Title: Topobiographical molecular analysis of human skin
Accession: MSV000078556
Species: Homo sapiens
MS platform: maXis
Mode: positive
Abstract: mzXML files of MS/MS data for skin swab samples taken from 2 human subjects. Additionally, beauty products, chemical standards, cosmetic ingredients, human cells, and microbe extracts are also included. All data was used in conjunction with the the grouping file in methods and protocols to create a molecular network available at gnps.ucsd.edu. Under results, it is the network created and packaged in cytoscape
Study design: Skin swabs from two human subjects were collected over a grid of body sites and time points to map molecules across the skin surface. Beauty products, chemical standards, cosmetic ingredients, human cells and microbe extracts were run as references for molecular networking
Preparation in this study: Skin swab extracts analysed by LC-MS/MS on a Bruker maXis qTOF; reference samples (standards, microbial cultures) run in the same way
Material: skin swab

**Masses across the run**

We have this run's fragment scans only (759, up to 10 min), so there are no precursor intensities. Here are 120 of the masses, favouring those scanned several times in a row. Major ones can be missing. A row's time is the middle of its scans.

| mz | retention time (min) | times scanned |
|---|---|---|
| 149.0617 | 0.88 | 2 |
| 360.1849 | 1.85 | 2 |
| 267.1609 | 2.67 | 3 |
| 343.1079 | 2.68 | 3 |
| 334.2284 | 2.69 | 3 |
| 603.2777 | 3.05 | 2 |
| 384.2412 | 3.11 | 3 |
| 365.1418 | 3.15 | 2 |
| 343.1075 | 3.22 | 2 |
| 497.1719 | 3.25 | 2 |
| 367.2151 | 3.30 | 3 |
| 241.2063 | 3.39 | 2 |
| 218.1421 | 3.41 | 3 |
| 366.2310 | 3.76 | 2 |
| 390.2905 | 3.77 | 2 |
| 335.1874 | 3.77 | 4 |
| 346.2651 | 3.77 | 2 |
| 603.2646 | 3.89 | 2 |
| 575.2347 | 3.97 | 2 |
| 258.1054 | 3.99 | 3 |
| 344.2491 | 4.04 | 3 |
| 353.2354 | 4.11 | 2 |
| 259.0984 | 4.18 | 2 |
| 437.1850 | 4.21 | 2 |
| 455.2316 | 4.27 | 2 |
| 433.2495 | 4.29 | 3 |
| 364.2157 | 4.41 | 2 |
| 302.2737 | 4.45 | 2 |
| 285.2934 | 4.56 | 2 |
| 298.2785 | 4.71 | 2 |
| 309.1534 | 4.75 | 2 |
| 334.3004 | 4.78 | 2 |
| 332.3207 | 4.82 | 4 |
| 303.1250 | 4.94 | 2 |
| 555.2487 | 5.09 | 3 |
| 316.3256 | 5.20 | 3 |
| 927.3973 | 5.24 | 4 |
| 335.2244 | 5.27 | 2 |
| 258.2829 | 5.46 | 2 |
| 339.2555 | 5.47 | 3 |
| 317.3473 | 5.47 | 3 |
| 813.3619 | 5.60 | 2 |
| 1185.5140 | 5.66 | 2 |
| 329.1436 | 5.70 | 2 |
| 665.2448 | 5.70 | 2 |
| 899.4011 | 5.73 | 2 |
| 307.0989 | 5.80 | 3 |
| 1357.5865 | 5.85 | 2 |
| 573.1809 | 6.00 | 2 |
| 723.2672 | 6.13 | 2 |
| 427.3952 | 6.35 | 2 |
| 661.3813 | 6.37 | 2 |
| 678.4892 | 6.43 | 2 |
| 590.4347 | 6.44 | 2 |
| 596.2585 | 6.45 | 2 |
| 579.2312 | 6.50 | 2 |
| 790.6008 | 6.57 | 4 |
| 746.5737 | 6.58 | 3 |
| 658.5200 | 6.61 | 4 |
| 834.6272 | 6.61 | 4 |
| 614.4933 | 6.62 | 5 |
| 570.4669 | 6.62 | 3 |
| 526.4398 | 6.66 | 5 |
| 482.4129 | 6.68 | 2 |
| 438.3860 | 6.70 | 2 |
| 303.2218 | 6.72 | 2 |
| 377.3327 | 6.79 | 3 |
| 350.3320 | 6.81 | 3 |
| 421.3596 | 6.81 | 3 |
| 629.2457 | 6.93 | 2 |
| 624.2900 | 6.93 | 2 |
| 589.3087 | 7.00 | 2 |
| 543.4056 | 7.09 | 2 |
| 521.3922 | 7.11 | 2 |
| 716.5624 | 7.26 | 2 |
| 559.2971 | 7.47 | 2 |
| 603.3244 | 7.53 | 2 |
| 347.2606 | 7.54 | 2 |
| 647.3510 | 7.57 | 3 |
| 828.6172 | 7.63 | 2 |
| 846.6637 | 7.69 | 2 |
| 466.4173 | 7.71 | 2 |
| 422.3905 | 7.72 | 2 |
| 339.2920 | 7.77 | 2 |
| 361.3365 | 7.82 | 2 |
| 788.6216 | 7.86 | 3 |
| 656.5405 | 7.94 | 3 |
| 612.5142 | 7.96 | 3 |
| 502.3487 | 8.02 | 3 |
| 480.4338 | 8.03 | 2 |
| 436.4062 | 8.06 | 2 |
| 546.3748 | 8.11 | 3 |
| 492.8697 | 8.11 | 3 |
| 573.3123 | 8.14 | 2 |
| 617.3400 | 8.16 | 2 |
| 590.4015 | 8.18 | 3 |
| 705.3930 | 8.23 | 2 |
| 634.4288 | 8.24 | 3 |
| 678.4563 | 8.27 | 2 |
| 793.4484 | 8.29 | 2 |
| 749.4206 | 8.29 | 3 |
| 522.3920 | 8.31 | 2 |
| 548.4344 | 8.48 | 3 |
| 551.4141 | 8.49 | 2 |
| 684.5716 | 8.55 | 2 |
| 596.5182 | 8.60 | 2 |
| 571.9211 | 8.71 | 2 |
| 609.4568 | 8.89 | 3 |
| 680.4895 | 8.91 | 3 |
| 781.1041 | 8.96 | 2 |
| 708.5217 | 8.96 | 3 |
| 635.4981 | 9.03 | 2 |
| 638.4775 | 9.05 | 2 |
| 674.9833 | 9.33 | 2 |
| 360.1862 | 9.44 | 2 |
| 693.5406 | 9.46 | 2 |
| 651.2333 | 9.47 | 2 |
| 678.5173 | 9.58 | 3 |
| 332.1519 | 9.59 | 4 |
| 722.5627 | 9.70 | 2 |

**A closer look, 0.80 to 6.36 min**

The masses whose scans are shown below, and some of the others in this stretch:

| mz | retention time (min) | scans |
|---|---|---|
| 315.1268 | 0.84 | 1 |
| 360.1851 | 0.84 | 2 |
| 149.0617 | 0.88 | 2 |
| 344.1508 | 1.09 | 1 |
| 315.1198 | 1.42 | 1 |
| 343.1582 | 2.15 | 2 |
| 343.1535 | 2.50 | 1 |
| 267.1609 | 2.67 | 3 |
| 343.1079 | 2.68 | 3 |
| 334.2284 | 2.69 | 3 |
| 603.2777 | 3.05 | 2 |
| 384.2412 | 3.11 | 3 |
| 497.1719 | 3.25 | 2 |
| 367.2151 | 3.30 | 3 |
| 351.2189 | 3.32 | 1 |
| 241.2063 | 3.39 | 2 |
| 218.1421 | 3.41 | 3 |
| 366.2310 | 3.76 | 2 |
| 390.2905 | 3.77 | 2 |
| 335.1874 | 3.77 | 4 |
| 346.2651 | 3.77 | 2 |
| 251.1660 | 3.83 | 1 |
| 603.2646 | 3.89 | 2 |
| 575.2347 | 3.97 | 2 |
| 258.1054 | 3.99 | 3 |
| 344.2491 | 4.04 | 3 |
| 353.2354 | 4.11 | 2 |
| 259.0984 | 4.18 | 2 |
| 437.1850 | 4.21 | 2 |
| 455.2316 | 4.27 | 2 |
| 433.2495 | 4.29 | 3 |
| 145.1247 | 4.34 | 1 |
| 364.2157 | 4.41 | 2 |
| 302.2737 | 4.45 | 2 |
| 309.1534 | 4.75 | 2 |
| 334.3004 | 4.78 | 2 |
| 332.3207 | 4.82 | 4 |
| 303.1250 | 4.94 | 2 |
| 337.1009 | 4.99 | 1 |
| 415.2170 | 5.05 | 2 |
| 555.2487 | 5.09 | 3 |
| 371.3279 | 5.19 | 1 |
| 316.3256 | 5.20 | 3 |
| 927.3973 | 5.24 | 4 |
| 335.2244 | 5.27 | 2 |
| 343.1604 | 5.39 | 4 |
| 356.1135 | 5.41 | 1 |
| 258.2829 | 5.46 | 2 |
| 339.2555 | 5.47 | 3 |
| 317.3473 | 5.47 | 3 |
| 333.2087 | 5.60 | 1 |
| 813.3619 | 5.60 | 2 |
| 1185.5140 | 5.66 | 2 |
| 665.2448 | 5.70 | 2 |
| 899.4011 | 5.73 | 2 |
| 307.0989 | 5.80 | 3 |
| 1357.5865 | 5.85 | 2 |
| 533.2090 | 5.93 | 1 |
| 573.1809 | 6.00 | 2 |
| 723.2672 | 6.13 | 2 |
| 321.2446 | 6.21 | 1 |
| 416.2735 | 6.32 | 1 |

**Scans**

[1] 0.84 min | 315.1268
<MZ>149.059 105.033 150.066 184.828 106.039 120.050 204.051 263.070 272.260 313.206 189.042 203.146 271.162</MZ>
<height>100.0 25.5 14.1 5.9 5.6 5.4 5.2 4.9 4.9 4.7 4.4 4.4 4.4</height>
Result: Likely Diethylene glycol dibenzoate, O=C(OCCOCCOC(=O)c1ccccc1)c1ccccc1 (C18H18O5, [M+H]+). Confidence 0.87.
Ranked candidates for C18H18O5 [M+H]+: Diethylene glycol dibenzoate, O=C(OCCOCCOC(=O)c1ccccc1)c1ccccc1 0.87; none of these 0.13
Peak assignments: 105.033 C7H5O+ benzoyl; 149.059 C9H9O2+ (*CCOC(=O)c1ccccc1); 263.070 C17H11O3+

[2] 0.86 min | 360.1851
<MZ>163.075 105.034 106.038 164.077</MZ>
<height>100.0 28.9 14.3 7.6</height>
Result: Likely Di(propylene glycol) dibenzoate, CC(COCC(C)OC(=O)c1ccccc1)OC(=O)c1ccccc1 or a close isomer (C20H22O5, [M+NH4]+). Confidence 0.80. Class: Benzene and substituted derivatives.
Ranked candidates for C20H22O5 [M+NH4]+: Di(propylene glycol) dibenzoate, CC(COCC(C)OC(=O)c1ccccc1)OC(=O)c1ccccc1 0.30; 2-(2-benzoyloxypropoxy)propyl benzoate, CC(COC(=O)c1ccccc1)OCC(C)OC(=O)c1ccccc1 0.14; 2-(1-benzoyloxypropan-2-yloxy)propyl benzoate, CC(COC(=O)c1ccccc1)OC(C)COC(=O)c1ccccc1 0.06; 3-(3-benzoyloxypropoxy)propyl benzoate, O=C(OCCCOCCCOC(=O)c1ccccc1)c1ccccc1 0.04; none of these 0.46
Peak assignments: 105.034 C7H5O+; 163.075 C10H11O2+

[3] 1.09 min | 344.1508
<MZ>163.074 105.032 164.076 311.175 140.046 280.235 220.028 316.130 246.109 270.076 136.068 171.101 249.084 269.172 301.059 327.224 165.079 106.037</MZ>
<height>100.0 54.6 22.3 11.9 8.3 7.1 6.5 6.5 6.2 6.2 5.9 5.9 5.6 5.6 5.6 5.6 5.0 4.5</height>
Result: Tentative composition C19H22NO5+. This scan alone may not settle the call. Confidence 0.85.
Peak assignments: 105.032 C7H5O+; 163.074 C10H11O2+; 171.101 C9H15O3+; 246.109 C14H16NO3+ (loss of C5H6O2); 270.076 C15H12NO4+ (loss of C4H10O)

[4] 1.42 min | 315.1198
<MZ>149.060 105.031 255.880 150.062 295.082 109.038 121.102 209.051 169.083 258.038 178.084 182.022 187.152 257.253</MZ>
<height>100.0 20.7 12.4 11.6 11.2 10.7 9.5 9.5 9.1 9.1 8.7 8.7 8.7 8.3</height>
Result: Likely Diethylene glycol dibenzoate, O=C(OCCOCCOC(=O)c1ccccc1)c1ccccc1 (C18H18O5, [M+H]+). This scan alone may not settle the call. Confidence 0.83.
Ranked candidates for C18H18O5 [M+H]+: Diethylene glycol dibenzoate, O=C(OCCOCCOC(=O)c1ccccc1)c1ccccc1 0.83; none of these 0.17
Peak assignments: 121.102 C9H13+; 149.060 C9H9O2+ (*CCOC(=O)c1ccccc1); 169.083 C9H13O3+

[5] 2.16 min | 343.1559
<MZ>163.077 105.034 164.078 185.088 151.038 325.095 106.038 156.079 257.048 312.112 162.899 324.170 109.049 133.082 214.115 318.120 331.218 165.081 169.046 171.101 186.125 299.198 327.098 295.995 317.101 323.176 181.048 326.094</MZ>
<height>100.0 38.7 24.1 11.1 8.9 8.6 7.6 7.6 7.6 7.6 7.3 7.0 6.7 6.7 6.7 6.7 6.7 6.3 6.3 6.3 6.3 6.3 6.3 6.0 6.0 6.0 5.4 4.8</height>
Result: Tentative composition C20H23O5+. Much of the strong signal is not assigned to this ion.

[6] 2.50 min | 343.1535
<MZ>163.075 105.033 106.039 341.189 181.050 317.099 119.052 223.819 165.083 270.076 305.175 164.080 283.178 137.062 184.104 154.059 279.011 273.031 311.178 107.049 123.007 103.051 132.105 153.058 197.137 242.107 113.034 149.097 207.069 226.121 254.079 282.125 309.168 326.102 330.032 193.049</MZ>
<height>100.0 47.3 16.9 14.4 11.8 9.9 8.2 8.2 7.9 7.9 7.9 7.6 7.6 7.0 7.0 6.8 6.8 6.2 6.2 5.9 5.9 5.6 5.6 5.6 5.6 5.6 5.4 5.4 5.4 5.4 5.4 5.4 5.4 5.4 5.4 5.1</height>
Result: Likely Di(propylene glycol) dibenzoate, CC(COCC(C)OC(=O)c1ccccc1)OC(=O)c1ccccc1 or a close isomer (C20H22O5, [M+H]+). Confidence 0.74.
Ranked candidates for C20H22O5 [M+H]+: Di(propylene glycol) dibenzoate, CC(COCC(C)OC(=O)c1ccccc1)OC(=O)c1ccccc1 0.43; 3-(3-benzoyloxypropoxy)propyl benzoate, O=C(OCCCOCCCOC(=O)c1ccccc1)c1ccccc1 0.08; 2-(2-benzoyloxypropoxy)propyl benzoate, CC(COC(=O)c1ccccc1)OCC(C)OC(=O)c1ccccc1 0.07; none of these 0.42
Peak assignments: 105.033 C7H5O+; 107.049 C7H7O+; 149.097 C10H13O+; 163.075 C10H11O2+; 181.050 C9H9O4+; 193.049 C10H9O4+

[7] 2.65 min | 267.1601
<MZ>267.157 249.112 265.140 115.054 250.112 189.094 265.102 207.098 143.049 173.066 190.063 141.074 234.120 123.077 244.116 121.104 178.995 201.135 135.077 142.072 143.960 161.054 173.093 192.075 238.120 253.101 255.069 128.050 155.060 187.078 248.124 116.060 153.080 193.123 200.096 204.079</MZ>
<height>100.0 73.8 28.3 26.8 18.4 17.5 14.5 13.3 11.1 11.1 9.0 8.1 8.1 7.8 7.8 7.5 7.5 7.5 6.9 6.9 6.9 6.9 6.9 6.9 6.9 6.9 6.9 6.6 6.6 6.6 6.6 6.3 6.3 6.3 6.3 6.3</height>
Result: Tentative composition C15H23O4+. This scan alone may not settle the call. Much of the strong signal is not assigned to this ion.

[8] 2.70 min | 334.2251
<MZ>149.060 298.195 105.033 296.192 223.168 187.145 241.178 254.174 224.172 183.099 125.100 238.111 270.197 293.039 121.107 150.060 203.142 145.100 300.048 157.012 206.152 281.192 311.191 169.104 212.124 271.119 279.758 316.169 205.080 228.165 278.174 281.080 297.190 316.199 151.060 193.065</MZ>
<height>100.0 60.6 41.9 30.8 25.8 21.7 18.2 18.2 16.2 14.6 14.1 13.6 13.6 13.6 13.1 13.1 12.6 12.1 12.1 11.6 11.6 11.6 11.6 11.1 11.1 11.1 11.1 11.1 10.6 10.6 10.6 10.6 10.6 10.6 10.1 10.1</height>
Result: Tentative composition C16H32NO6+. This scan alone may not settle the call.

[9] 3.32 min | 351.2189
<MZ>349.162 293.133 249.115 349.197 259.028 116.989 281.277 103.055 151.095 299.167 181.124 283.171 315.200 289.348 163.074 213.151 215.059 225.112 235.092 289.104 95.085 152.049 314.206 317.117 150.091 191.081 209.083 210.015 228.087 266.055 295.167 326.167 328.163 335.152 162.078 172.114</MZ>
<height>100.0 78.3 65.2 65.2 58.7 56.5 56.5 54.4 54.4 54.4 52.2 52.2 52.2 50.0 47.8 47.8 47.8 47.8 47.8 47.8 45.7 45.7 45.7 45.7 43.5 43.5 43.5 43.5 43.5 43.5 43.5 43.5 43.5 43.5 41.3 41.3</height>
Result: Tentative composition C20H31O5+. This scan alone may not settle the call.

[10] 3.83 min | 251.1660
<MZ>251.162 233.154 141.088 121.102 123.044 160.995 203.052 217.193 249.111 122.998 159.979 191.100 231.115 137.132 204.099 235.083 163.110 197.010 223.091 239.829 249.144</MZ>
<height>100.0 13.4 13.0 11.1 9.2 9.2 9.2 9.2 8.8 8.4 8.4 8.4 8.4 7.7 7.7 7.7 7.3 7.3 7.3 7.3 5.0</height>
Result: Tentative composition C15H23O3+. This scan alone may not settle the call.

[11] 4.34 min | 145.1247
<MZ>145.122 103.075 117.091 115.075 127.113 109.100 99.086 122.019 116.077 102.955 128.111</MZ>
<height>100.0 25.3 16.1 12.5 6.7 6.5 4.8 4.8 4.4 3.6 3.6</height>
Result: Ion C8H17O2+, likely [M+H]+ of C8H16O2; structure open. Confidence 0.88.
Ranked candidates for C8H16O2 [M+H]+: Methyl heptanoate, CCCCCCC(=O)OC 0.30; ethyl hexanoate, CCCCCC(=O)OCC 0.05; none of these 0.65
Peak assignments: 103.075 C5H11O2+ (loss of C3H6); 109.100 C8H13+ (loss of 2 H2O); 115.075 C6H11O2+ (loss of C2H6); 117.091 C6H13O2+ (loss of C2H4); 127.113 C8H15O+ (loss of H2O); 145.122 precursor

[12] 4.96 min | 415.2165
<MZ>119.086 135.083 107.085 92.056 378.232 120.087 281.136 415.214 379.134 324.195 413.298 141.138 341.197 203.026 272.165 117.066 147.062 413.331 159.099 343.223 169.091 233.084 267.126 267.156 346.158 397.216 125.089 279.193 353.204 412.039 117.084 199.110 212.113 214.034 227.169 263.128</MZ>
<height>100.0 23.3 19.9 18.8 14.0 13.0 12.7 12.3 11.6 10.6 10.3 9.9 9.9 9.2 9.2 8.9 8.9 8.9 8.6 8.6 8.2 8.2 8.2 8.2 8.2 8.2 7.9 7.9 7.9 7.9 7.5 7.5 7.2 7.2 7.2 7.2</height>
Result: Tentative composition C22H28FN4O3+. This scan alone may not settle the call. Confidence 0.68.
Peak assignments: 117.066 C4H9N2O2+; 141.138 C8H17N2+; 233.084 C11H10FN4O+; 281.136 C16H17N4O+; 415.214 precursor

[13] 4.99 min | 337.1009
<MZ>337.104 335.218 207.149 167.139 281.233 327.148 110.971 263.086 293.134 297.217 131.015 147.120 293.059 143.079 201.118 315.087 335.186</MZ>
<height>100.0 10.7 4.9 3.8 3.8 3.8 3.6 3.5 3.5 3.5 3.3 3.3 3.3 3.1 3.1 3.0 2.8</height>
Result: Tentative composition C18H18NaO5+. This ion alone may not settle the call.

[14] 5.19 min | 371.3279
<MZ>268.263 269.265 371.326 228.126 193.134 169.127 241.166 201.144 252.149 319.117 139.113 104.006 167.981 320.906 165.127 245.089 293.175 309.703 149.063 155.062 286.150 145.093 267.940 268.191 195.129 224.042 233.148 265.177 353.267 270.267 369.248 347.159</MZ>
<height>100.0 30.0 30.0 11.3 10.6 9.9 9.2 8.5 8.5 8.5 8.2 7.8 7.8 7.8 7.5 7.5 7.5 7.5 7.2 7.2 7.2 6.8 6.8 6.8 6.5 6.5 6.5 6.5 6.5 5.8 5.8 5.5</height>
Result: Tentative composition C21H43N2O3+. This scan alone may not settle the call. Confidence 0.87.
Peak assignments: 165.127 C11H17O+; 193.134 C11H17N2O+; 268.263 C17H34NO+; 371.326 precursor

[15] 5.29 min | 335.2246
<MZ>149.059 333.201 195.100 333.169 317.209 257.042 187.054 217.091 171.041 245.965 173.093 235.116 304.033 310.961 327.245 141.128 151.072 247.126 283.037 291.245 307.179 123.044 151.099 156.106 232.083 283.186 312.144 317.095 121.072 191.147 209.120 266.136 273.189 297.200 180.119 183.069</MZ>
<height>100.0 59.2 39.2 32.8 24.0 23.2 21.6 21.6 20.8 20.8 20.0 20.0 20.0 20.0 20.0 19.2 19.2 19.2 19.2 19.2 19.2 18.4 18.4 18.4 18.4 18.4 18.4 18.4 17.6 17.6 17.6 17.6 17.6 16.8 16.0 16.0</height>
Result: Tentative composition C20H31O4+. This scan alone may not settle the call.

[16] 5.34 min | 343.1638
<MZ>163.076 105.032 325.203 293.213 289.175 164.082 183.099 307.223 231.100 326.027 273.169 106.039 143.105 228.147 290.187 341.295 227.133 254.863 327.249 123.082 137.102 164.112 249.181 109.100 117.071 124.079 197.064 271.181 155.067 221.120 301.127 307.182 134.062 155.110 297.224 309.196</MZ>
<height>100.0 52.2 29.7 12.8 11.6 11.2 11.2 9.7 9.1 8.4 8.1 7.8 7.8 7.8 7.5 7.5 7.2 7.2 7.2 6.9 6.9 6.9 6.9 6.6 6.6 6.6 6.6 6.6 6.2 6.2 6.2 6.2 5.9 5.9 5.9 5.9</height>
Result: Tentative composition C19H23N2O4+. This scan alone may not settle the call. Confidence 0.79.
Peak assignments: 105.032 C7H5O+; 109.100 C8H13+; 117.071 C9H9+; 143.105 C8H15O2+; 163.076 C10H11O2+; 183.099 C10H15O3+; 231.100 C14H15O3+; 271.181 C17H23N2O+ (loss of C2O3)

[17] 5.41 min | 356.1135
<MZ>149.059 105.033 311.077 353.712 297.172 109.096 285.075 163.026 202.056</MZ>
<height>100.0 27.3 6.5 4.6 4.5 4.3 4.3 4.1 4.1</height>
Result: Tentative composition C19H18NO6+. Confidence 0.51.
Peak assignments: 105.033 C7H5O+; 149.059 C9H9O2+; 285.075 C16H13O5+ (loss of C3H5NO)

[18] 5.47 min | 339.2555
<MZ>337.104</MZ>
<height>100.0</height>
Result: Tentative composition C20H35O4+. May be an in-source fragment. Much of the strong signal is not assigned to this ion.

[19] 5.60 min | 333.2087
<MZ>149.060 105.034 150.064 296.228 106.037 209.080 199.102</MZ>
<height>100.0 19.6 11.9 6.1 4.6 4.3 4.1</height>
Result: Tentative composition C20H29O4+. This scan alone may not settle the call. Confidence 0.74.
Peak assignments: 105.034 C7H5O+; 149.060 C9H9O2+; 209.080 C11H13O4+

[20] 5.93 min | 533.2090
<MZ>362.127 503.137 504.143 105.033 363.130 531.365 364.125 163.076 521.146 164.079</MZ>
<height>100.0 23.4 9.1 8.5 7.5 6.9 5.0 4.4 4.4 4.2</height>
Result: Likely C#CCN(Cc1cc2c(=O)[nH]c(C)nc2cc1C)c1ccc(C(=O)NC(CCc2nn[nH]n2)C(=O)O)c(F)c1 (C26H25FN8O4, [M+H]+). Confidence 0.79.
Ranked candidates for C26H25FN8O4 [M+H]+: C#CCN(Cc1cc2c(=O)[nH]c(C)nc2cc1C)c1ccc(C(=O)NC(CCc2nn[nH]n2)C(=O)O)c(F)c1 0.79; none of these 0.21

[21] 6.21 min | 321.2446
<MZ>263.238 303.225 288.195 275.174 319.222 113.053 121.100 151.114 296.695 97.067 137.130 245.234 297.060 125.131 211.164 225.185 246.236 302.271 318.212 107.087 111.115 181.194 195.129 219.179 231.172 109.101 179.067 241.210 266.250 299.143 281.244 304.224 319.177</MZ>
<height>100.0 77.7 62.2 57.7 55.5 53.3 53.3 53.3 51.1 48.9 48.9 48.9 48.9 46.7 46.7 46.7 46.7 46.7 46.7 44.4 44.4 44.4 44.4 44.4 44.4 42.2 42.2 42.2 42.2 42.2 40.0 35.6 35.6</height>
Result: Tentative composition C20H33O3+. This scan alone may not settle the call.

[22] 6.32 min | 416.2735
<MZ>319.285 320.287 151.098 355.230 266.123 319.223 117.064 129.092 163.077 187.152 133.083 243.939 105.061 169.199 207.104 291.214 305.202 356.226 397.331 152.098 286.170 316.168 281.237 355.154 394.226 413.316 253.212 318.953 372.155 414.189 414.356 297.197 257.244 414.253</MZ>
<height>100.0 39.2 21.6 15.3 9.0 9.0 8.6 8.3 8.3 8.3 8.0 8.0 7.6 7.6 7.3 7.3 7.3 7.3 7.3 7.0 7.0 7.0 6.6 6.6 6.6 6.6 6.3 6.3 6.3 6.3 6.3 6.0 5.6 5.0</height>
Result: Tentative composition C23H39NNaO4+. This ion alone may not settle the call.

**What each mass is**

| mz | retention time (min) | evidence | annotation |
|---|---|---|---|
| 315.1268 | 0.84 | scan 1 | likely Diethylene glycol dibenzoate, C18H18O5 [M+H]+, usually a lab contaminant |
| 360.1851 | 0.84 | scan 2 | likely Di(propylene glycol) dibenzoate or an isomer, C20H22O5 [M+NH4]+, usually a lab contaminant |
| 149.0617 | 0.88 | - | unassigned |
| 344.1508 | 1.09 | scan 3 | tentatively C19H22NO5+ |
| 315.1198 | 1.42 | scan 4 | likely Diethylene glycol dibenzoate, C18H18O5 [M+H]+, usually a lab contaminant |
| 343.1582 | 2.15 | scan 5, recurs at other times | tentatively C20H23O5+ (the spectrum may be mixed) (perhaps background, or a peak's tail) |
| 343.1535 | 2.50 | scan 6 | likely Di(propylene glycol) dibenzoate or an isomer, C20H22O5 [M+H]+, usually a lab contaminant |
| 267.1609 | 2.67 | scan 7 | tentatively C15H23O4+ (the spectrum may be mixed) |
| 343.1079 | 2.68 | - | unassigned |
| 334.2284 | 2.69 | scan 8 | tentatively C16H32NO6+ |
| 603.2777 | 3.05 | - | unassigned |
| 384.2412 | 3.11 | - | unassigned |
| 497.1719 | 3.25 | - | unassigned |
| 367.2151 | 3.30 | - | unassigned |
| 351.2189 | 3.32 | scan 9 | tentatively C20H31O5+ |
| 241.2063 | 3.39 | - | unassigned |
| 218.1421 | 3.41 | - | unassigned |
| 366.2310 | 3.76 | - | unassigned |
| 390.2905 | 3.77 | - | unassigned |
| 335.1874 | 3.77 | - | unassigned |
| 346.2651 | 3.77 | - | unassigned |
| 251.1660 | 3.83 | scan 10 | tentatively C15H23O3+ |
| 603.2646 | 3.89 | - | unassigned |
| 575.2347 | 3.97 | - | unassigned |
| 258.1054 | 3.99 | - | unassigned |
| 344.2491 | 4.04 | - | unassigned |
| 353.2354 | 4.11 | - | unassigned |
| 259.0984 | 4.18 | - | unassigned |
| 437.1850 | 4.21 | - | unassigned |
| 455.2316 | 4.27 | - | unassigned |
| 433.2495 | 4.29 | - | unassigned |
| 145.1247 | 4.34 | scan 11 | probably C8H16O2 [M+H]+ |
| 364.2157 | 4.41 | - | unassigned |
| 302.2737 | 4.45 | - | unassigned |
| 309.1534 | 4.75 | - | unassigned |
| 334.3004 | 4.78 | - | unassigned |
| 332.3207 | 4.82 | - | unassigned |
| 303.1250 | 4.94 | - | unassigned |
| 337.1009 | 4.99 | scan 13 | tentatively C18H18NaO5+ |
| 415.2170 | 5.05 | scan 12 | tentatively C22H28FN4O3+ |
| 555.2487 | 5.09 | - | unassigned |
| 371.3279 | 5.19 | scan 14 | tentatively C21H43N2O3+ |
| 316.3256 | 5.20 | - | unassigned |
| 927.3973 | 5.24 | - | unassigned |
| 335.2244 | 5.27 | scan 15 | tentatively C20H31O4+ |
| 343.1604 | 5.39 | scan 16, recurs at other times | tentatively C19H23N2O4+ (perhaps background, or a peak's tail) |
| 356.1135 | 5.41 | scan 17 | tentatively C19H18NO6+ |
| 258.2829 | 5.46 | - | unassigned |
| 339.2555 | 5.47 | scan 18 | tentatively C20H35O4+ (the spectrum may be mixed) |
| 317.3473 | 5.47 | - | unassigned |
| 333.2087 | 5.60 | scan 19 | tentatively C20H29O4+ |
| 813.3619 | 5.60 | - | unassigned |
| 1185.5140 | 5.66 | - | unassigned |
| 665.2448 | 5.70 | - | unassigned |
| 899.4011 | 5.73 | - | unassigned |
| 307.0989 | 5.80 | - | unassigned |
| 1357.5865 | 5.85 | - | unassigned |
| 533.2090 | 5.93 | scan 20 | likely C#CCN(Cc1cc2c(=O)[nH]c(C)nc2cc1C)c1ccc(C(=O)NC(CCc2nn[nH]n2)C(=O)O)c(F)c1, C26H25FN8O4 [M+H]+ |
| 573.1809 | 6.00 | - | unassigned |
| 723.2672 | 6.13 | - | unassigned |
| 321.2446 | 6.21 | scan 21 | tentatively C20H33O3+ |
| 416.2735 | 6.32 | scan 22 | tentatively C23H39NNaO4+ |